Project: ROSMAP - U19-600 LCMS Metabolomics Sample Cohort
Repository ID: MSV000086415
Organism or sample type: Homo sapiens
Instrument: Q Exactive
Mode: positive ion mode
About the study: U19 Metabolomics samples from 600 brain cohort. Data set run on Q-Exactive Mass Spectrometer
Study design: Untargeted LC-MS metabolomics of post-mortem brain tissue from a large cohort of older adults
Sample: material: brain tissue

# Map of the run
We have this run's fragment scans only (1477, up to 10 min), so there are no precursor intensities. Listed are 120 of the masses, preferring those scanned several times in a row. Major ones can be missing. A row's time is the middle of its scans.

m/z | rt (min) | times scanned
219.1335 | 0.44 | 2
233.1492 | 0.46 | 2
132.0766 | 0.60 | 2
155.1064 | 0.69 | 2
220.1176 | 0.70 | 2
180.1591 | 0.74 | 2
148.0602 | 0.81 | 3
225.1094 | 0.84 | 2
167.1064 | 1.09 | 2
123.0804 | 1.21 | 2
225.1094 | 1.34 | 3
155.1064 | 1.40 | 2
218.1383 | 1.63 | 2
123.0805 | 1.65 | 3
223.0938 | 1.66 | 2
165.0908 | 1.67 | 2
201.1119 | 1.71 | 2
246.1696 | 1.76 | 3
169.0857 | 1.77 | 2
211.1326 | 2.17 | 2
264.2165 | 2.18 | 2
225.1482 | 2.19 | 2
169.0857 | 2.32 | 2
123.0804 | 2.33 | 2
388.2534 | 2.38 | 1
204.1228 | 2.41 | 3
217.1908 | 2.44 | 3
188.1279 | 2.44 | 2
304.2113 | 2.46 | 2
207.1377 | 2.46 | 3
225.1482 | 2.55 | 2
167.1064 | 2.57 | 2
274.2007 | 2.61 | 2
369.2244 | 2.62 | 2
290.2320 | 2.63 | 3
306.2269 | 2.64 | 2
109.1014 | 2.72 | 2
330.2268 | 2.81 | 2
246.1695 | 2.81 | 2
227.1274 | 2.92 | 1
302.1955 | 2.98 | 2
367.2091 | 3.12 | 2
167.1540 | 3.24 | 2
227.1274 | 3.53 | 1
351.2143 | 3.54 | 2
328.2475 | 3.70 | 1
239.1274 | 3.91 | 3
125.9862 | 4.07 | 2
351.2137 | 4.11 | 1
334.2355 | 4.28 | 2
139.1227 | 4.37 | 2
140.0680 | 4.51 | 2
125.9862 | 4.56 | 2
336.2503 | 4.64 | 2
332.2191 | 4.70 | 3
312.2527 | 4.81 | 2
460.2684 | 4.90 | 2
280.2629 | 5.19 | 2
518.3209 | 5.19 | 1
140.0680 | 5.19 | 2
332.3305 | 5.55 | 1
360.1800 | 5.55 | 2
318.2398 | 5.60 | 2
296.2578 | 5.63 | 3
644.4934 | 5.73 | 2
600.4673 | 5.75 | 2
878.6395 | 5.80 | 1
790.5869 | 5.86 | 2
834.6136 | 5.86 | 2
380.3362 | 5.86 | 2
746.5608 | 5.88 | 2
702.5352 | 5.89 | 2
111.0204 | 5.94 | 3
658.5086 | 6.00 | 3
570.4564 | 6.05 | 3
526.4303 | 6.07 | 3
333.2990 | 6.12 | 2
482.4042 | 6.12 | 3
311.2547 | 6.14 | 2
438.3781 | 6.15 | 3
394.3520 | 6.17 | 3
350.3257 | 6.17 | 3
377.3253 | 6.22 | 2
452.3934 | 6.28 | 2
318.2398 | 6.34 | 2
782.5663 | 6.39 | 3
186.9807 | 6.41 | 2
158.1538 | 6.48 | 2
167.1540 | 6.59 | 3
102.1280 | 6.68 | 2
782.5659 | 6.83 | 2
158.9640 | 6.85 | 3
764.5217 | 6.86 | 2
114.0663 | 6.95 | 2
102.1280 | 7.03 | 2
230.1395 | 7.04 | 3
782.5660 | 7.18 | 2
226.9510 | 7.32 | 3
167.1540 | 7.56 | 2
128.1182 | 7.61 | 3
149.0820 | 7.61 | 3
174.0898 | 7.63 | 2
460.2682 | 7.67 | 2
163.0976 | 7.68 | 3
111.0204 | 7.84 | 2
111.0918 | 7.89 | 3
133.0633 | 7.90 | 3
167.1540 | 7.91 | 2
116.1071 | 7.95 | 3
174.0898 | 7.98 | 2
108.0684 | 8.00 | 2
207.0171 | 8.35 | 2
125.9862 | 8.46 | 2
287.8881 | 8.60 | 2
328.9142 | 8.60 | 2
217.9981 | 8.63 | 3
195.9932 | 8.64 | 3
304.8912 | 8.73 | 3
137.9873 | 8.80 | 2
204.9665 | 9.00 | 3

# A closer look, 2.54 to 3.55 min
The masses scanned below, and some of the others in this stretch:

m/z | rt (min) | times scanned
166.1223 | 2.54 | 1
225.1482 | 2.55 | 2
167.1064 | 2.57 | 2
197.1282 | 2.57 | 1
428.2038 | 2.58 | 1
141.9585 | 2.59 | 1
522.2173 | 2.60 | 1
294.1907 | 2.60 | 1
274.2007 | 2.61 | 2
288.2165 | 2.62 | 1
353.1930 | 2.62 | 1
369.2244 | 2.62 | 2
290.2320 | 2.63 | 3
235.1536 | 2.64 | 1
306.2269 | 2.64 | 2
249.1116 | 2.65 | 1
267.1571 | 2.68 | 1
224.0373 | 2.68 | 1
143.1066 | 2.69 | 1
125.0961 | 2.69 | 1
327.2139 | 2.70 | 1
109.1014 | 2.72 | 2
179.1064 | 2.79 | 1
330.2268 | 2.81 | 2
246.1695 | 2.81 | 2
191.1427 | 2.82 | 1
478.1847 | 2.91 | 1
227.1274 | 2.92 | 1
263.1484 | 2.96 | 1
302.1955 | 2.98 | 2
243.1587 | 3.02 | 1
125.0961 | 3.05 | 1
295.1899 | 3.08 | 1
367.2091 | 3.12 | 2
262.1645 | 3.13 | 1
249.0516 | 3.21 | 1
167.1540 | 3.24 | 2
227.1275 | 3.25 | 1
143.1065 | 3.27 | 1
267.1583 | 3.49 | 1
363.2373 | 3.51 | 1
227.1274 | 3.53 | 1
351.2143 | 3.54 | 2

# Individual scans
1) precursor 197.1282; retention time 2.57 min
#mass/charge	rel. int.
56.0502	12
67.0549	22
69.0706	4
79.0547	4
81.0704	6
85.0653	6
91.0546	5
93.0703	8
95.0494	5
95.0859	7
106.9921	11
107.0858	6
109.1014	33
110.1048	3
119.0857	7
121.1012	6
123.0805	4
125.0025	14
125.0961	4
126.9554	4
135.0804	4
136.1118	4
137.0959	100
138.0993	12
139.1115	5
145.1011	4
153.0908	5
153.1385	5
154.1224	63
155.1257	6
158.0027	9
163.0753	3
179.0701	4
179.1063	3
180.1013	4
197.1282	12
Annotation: Ion C10H17N2O2+, likely [M+H]+ of C10H16N2O2; structure open. Estimated probability 0.80.
Assigned peaks:
  197.1282 C10H17N2O2+ precursor
  154.1224 C9H16NO+ (loss of HNCO)
  153.1385 C9H17N2+ (loss of CO2)
  153.0908 C9H13O2+ (loss of CH4N2)
  139.1115 C9H15O+ (loss of CH2N2O)
  137.0959 C9H13O+ (loss of CH4N2O)
  125.0961 C8H13O+ (loss of C2H4N2O)
  123.0805 C8H11O+ (loss of C2H6N2O)
  121.1012 C9H13+ (loss of CH4N2O2)
  119.0857 C9H11+ (loss of CH6N2O2)
  109.1014 C8H13+ (loss of C2H4N2O2)
  107.0858 C8H11+ (loss of C2H6N2O2)
  95.0859 C7H11+
  95.0494 C6H7O+
  93.0703 C7H9+
  91.0546 C7H7+
  85.0653 C5H9O+
  81.0704 C6H9+
  79.0547 C6H7+
  69.0706 C5H9+
  67.0549 C5H7+
  56.0502 C3H6N+

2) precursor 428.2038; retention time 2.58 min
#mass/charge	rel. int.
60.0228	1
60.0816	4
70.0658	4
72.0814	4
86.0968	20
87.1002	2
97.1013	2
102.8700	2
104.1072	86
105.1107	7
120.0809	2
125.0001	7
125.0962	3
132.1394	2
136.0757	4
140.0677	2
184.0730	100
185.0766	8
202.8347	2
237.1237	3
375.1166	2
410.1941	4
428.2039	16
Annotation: Likely the lipid LPC 9:1;O2 (C17H34NO9P, [M+H]+). Estimated probability 0.77.
Assigned peaks:
  428.2039 C17H35NO9P+ precursor
  410.1941 C17H33NO8P+ (loss of H2O)
  184.0730 C5H15NO4P+
  136.0757 C8H10NO+
  125.0001 C2H6O4P+
  104.1072 C5H14NO+
  86.0968 C5H12N+
  72.0814 C4H10N+
  70.0658 C4H8N+

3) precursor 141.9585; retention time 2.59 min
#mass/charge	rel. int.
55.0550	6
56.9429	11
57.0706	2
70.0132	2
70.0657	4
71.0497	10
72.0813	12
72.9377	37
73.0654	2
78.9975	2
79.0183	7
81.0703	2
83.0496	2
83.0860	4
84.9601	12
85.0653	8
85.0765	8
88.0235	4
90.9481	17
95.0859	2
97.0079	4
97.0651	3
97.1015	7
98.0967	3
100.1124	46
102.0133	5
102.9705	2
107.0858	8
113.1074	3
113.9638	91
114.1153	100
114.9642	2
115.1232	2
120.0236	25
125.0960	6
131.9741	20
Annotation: Reads as inorganic or metal-containing ion. Estimated probability 0.80.

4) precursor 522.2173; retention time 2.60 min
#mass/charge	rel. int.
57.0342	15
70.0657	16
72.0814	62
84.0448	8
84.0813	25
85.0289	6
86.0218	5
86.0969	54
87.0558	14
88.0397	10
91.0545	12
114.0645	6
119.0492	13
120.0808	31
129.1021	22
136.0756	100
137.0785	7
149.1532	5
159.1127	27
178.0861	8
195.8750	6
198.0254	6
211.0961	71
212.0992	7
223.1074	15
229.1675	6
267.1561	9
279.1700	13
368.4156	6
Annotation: Ion formula probably C22H36NO13+. A better scan would help confirm this. Estimated probability 0.80.
Assigned peaks:
  211.0961 C11H15O4+
  198.0254 C4H8NO8+
  178.0861 C10H12NO2+
  119.0492 C8H7O+
  91.0545 C7H7+
  85.0289 C4H5O2+
  57.0342 C3H5O+

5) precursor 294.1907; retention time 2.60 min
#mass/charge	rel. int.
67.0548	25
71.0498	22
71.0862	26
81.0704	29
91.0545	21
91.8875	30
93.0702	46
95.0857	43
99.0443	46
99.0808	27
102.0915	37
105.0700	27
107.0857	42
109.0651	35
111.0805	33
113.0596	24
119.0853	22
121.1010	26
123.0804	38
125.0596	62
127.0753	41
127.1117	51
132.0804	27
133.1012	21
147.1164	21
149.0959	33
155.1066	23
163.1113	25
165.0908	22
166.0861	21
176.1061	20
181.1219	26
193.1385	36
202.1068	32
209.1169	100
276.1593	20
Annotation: Ion formula probably C13H28NO6+. Estimated probability 0.83.
Assigned peaks:
  209.1169 C12H17O3+
  181.1219 C11H17O2+
  176.1061 C11H14NO+
  165.0908 C10H13O2+
  163.1113 C11H15O+
  155.1066 C9H15O2+
  149.0959 C10H13O+
  147.1164 C11H15+
  133.1012 C10H13+
  127.1117 C8H15O+
  127.0753 C7H11O2+
  125.0596 C7H9O2+
  123.0804 C8H11O+
  121.1010 C9H13+
  119.0853 C9H11+
  113.0596 C6H9O2+
  111.0805 C7H11O+
  109.0651 C7H9O+
  107.0857 C8H11+
  105.0700 C8H9+
  99.0808 C6H11O+
  99.0443 C5H7O2+
  95.0857 C7H11+
  93.0702 C7H9+
  91.0545 C7H7+
  81.0704 C6H9+
  71.0862 C5H11+
  71.0498 C4H7O+
  67.0548 C5H7+

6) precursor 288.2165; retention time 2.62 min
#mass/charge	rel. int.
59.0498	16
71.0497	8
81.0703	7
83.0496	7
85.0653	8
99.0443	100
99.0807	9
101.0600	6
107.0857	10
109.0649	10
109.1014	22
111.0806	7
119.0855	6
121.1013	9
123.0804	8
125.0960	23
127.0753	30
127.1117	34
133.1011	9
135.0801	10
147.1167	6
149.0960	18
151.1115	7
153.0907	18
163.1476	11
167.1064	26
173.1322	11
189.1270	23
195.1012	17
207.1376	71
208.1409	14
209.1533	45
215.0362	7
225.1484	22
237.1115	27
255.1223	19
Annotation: Ion C15H30NO4+, likely [M+NH4]+ of C15H26O4; structure open. Estimated probability 0.81.
Assigned peaks:
  225.1484 C13H21O3+
  209.1533 C13H21O2+
  207.1376 C13H19O2+
  189.1270 C13H17O+
  173.1322 C13H17+
  163.1476 C12H19+
  153.0907 C9H13O2+
  151.1115 C10H15O+
  149.0960 C10H13O+
  147.1167 C11H15+
  135.0801 C9H11O+
  133.1011 C10H13+
  127.1117 C8H15O+
  127.0753 C7H11O2+
  125.0960 C8H13O+
  123.0804 C8H11O+
  121.1013 C9H13+
  119.0855 C9H11+
  111.0806 C7H11O+
  109.1014 C8H13+
  109.0649 C7H9O+
  107.0857 C8H11+
  101.0600 C5H9O2+
  99.0807 C6H11O+
  99.0443 C5H7O2+
  85.0653 C5H9O+
  83.0496 C5H7O+
  81.0703 C6H9+
  71.0497 C4H7O+
  59.0498 C3H7O+

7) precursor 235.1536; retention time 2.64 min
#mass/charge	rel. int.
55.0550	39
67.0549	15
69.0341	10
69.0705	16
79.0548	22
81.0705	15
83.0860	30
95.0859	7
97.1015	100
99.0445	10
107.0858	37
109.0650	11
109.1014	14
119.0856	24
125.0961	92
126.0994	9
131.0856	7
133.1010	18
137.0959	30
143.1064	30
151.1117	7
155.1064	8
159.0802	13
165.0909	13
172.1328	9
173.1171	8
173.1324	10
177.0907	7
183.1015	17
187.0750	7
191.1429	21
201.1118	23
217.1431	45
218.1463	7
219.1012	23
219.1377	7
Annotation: A weak lead: MG 8:0;O, C11H22O5, [M+H]+. Estimated probability 0.80.
Assigned peaks:
  217.1431 C11H21O4+ (loss of H2O)
  201.1118 C10H17O4+
  183.1015 C10H15O3+
  173.1171 C9H17O3+ (loss of C2H6O2)
  165.0909 C10H13O2+
  155.1064 C9H15O2+
  151.1117 C10H15O+
  143.1064 C8H15O2+ (loss of C3H8O3)
  137.0959 C9H13O+
  133.1010 C10H13+
  131.0856 C10H11+
  125.0961 C8H13O+
  119.0856 C9H11+
  109.1014 C8H13+
  109.0650 C7H9O+
  107.0858 C8H11+
  99.0445 C5H7O2+
  97.1015 C7H13+
  95.0859 C7H11+
  83.0860 C6H11+
  81.0705 C6H9+
  79.0548 C6H7+
  69.0705 C5H9+
  69.0341 C4H5O+
  67.0549 C5H7+
  55.0550 C4H7+

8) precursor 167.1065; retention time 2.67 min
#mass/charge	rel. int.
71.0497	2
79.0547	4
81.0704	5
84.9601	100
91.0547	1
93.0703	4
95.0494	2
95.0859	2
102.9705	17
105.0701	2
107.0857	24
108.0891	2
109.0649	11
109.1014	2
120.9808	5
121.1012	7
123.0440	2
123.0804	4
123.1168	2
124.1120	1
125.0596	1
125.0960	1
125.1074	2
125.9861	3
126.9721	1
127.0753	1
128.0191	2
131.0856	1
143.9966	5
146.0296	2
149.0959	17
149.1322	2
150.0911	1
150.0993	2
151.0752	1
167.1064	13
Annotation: Ion C10H15O2+, likely [M+H]+ of C10H14O2; structure open.

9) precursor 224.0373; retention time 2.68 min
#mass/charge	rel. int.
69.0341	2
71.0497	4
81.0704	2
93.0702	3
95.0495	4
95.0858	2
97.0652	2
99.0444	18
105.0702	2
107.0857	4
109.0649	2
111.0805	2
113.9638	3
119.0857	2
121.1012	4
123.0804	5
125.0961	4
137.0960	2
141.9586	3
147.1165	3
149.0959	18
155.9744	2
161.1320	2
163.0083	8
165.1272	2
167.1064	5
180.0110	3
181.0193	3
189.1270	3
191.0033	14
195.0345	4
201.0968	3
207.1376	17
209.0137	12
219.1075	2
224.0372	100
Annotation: Ion C10H10NO3S+, likely [M+H]+ of C10H9NO3S; structure open. A better scan would help confirm this. Estimated probability 0.80.
Assigned peaks:
  224.0372 C10H10NO3S+ precursor
  209.0137 C9H7NO3S+•
  195.0345 C9H9NO2S+•
  191.0033 C9H5NO2S+•
  181.0193 C8H7NO2S+•
  180.0110 C8H6NO2S+ (loss of C2H4O)
  163.0083 C8H5NOS+•
  141.9586 C4NO3S+ (loss of C6H10)
  113.9638 C3NO2S+
  109.0649 C7H9O+
  105.0702 C8H9+
  99.0444 C5H7O2+
  95.0495 C6H7O+
  93.0702 C7H9+
  71.0497 C4H7O+
  69.0341 C4H5O+

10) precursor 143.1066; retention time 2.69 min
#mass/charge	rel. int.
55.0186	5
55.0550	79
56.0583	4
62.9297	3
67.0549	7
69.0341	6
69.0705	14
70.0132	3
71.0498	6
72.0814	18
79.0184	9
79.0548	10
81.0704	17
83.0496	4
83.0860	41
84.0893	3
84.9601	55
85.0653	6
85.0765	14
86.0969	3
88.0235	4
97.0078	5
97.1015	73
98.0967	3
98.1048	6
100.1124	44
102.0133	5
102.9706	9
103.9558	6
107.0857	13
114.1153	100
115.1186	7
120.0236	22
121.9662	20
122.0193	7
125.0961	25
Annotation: The ion is C8H15O2+. Possibly formed in the source. Estimated probability 0.98.
Assigned peaks:
  125.0961 C8H13O+ (loss of H2O)
  107.0857 C8H11+ (loss of 2 H2O)
  97.1015 C7H13+ (loss of CH2O2)
  85.0653 C5H9O+ (loss of C3H6O)
  83.0860 C6H11+ (loss of C2H4O2)
  81.0704 C6H9+ (loss of C2H6O2)
  79.0548 C6H7+
  71.0498 C4H7O+ (loss of C4H8O)
  69.0705 C5H9+ (loss of C3H6O2)
  69.0341 C4H5O+ (loss of C4H10O)
  67.0549 C5H7+ (loss of C3H8O2)
  55.0550 C4H7+ (loss of C4H8O2)
  55.0186 C3H3O+ (loss of C5H12O)

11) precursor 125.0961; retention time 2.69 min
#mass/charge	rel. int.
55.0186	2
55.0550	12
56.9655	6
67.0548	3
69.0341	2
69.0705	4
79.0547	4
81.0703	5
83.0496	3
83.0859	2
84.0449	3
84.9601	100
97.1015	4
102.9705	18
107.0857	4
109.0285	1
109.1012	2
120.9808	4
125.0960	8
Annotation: Ion C8H13O+, likely [M+H]+ of C8H12O; structure open. Much of the strong signal is not assigned to this ion.

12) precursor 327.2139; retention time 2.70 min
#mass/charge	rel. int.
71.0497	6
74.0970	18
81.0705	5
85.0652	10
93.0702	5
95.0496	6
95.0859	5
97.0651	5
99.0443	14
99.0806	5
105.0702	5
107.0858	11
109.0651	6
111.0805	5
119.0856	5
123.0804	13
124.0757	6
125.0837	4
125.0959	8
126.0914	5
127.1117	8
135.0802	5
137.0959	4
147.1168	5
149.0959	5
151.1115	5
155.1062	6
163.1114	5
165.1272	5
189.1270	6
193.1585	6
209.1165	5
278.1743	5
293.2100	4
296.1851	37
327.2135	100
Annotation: Fragments with one fitting formula: 147.1168 C11H15+, 127.1117 C8H15O+, 126.0914 C7H12NO+, 125.0959 C8H13O+, 124.0757 C7H10NO+, 123.0804 C8H11O+, 119.0856 C9H11+, 111.0805 C7H11O+, 109.0651 C7H9O+, 107.0858 C8H11+, 105.0702 C8H9+, 99.0806 C6H11O+, 99.0443 C5H7O2+, 97.0651 C6H9O+, 95.0859 C7H11+, 95.0496 C6H7O+, 93.0702 C7H9+, 85.0652 C5H9O+. No confident formula. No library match.

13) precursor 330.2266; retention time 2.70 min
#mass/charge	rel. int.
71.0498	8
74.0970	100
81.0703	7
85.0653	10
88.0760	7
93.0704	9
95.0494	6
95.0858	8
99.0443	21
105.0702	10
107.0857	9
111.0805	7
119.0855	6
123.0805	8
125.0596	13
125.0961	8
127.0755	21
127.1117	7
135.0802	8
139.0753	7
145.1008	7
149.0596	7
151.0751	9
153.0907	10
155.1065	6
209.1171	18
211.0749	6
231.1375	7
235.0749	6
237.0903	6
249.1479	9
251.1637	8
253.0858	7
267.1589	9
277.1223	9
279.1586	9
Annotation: The ion is C17H32NO5+. A better scan would help confirm this. Estimated probability 0.94.
Assigned peaks:
  267.1589 C15H23O4+
  251.1637 C15H23O3+
  249.1479 C15H21O3+
  231.1375 C15H19O2+
  155.1065 C9H15O2+
  153.0907 C9H13O2+
  151.0751 C9H11O2+
  149.0596 C9H9O2+
  145.1008 C11H13+
  139.0753 C8H11O2+
  135.0802 C9H11O+
  127.1117 C8H15O+
  127.0755 C7H11O2+
  125.0961 C8H13O+
  125.0596 C7H9O2+
  123.0805 C8H11O+
  119.0855 C9H11+
  111.0805 C7H11O+
  107.0857 C8H11+
  105.0702 C8H9+
  99.0443 C5H7O2+
  95.0858 C7H11+
  95.0494 C6H7O+
  93.0704 C7H9+
  85.0653 C5H9O+
  81.0703 C6H9+
  71.0498 C4H7O+

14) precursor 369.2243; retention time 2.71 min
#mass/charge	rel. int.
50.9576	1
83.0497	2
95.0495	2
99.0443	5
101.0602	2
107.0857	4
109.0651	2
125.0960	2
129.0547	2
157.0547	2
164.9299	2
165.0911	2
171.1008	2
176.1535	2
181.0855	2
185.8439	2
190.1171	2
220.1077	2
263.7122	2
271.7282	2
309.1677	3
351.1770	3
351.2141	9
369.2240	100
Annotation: Ion C18H34NaO6+, likely [M+Na]+ of C18H34O6; structure open. Estimated probability 0.71. Class: Fatty Acyls. A better scan would help confirm this.
Structure candidates for C18H34O6 [M+Na]+, most likely first:
  0.22 Sorbitan monolaurate, CCCCCCCCCCCC(=O)OCC(O)C1OCC(O)C1O
  0.78 other
Assigned peaks:
  369.2240 C18H34NaO6+ precursor
  351.2141 C18H32NaO5+ (loss of H2O)
  309.1677 C15H26NaO5+ (loss of C3H8O)
  181.0855 C10H13O3+
  171.1008 C9H15O3+
  165.0911 C10H13O2+
  129.0547 C6H9O3+
  125.0960 C8H13O+
  109.0651 C7H9O+
  107.0857 C8H11+
  101.0602 C5H9O2+
  99.0443 C5H7O2+
  95.0495 C6H7O+
  83.0497 C5H7O+

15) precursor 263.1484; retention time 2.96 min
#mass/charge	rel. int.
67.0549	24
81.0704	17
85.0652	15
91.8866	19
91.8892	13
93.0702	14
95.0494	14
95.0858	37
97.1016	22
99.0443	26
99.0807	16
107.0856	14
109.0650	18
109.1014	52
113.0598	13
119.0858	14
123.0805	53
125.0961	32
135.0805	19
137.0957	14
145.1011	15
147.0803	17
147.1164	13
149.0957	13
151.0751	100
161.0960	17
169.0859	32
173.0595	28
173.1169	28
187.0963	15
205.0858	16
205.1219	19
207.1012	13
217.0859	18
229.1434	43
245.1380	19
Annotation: Ion C12H23O6+, likely [M+H]+ of C12H22O6; structure open. Estimated probability 0.92.
Assigned peaks:
  245.1380 C12H21O5+ (loss of H2O)
  187.0963 C9H15O4+ (loss of C3H8O2)
  173.1169 C9H17O3+ (loss of C3H6O3)
  169.0859 C9H13O3+
  161.0960 C11H13O+
  151.0751 C9H11O2+
  149.0957 C10H13O+
  147.1164 C11H15+
  147.0803 C10H11O+
  145.1011 C11H13+
  137.0957 C9H13O+
  135.0805 C9H11O+
  125.0961 C8H13O+
  123.0805 C8H11O+
  119.0858 C9H11+
  113.0598 C6H9O2+
  109.1014 C8H13+
  109.0650 C7H9O+
  107.0856 C8H11+
  99.0807 C6H11O+
  99.0443 C5H7O2+
  97.1016 C7H13+
  95.0858 C7H11+
  95.0494 C6H7O+
  93.0702 C7H9+
  85.0652 C5H9O+
  81.0704 C6H9+
  67.0549 C5H7+

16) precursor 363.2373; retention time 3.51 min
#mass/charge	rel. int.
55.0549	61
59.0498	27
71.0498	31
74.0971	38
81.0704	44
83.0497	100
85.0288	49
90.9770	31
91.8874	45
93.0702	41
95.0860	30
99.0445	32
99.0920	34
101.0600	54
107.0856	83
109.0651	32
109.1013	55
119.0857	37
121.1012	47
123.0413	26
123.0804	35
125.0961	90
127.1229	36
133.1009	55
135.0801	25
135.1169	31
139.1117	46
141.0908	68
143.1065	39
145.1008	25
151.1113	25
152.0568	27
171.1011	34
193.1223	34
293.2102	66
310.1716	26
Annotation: Ion formula probably C18H35O7+. Another ion of the same compound would help confirm this. Estimated probability 0.80.
Assigned peaks:
  193.1223 C12H17O2+
  171.1011 C9H15O3+
  151.1113 C10H15O+
  145.1008 C11H13+
  143.1065 C8H15O2+
  141.0908 C8H13O2+
  139.1117 C9H15O+
  135.1169 C10H15+
  135.0801 C9H11O+
  133.1009 C10H13+
  125.0961 C8H13O+
  123.0804 C8H11O+
  121.1012 C9H13+
  119.0857 C9H11+
  109.1013 C8H13+
  109.0651 C7H9O+
  107.0856 C8H11+
  101.0600 C5H9O2+
  99.0445 C5H7O2+
  95.0860 C7H11+
  93.0702 C7H9+
  85.0288 C4H5O2+
  83.0497 C5H7O+
  81.0704 C6H9+
  71.0498 C4H7O+
  59.0498 C3H7O+
  55.0549 C4H7+

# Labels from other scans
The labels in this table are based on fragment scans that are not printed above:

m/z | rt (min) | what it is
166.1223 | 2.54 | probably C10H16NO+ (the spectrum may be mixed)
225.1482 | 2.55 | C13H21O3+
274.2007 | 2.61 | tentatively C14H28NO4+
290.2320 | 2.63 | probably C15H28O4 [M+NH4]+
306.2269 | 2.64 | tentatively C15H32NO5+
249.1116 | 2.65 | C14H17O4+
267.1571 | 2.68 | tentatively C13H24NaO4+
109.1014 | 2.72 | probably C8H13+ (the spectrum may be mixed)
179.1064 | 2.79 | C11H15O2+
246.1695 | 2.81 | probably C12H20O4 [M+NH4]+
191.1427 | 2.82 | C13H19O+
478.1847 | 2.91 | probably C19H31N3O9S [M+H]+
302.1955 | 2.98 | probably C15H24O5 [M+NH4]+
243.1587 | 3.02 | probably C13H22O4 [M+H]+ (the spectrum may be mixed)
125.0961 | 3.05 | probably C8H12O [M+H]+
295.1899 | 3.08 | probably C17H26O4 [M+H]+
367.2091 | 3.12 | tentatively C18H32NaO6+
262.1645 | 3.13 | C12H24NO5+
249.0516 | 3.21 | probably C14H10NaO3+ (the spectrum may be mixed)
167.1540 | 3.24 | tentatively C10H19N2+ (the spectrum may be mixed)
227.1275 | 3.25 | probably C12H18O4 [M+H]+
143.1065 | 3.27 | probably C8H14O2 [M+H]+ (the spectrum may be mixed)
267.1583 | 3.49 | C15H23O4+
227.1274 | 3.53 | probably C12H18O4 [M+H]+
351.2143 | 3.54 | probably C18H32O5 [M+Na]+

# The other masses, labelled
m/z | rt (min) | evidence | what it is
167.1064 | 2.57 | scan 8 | probably C10H14O2 [M+H]+
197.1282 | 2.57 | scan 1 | probably C10H16N2O2 [M+H]+
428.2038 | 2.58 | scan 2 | likely LPC 9:1;O2, C17H34NO9P [M+H]+
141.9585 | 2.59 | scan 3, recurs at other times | probably an inorganic or metal-containing ion (perhaps background, or a peak's tail)
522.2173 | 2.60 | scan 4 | tentatively C22H36NO13+
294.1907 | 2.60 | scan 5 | tentatively C13H28NO6+
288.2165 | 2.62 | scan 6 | probably C15H26O4 [M+NH4]+
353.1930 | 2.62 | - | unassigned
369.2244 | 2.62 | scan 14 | probably C18H34O6 [M+Na]+
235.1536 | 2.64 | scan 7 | tentatively MG 8:0;O, C11H22O5 [M+H]+
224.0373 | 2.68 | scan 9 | probably C10H9NO3S [M+H]+
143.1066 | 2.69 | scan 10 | C8H15O2+
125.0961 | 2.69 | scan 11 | probably C8H12O [M+H]+ (the spectrum may be mixed)
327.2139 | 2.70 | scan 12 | unassigned
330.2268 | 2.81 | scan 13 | probably C17H32NO5+
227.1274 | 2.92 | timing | probably [M+H-2H2O]+ of the molecule that gives 263.1484 (C12H22O6)
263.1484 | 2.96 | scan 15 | probably C12H22O6 [M+H]+
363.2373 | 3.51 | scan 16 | tentatively C18H35O7+

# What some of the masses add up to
- At 2.96 min, 2 masses probably come from one molecule, C12H22O6: 263.1484 [M+H]+ and 227.1274 [M+H-2H2O]+.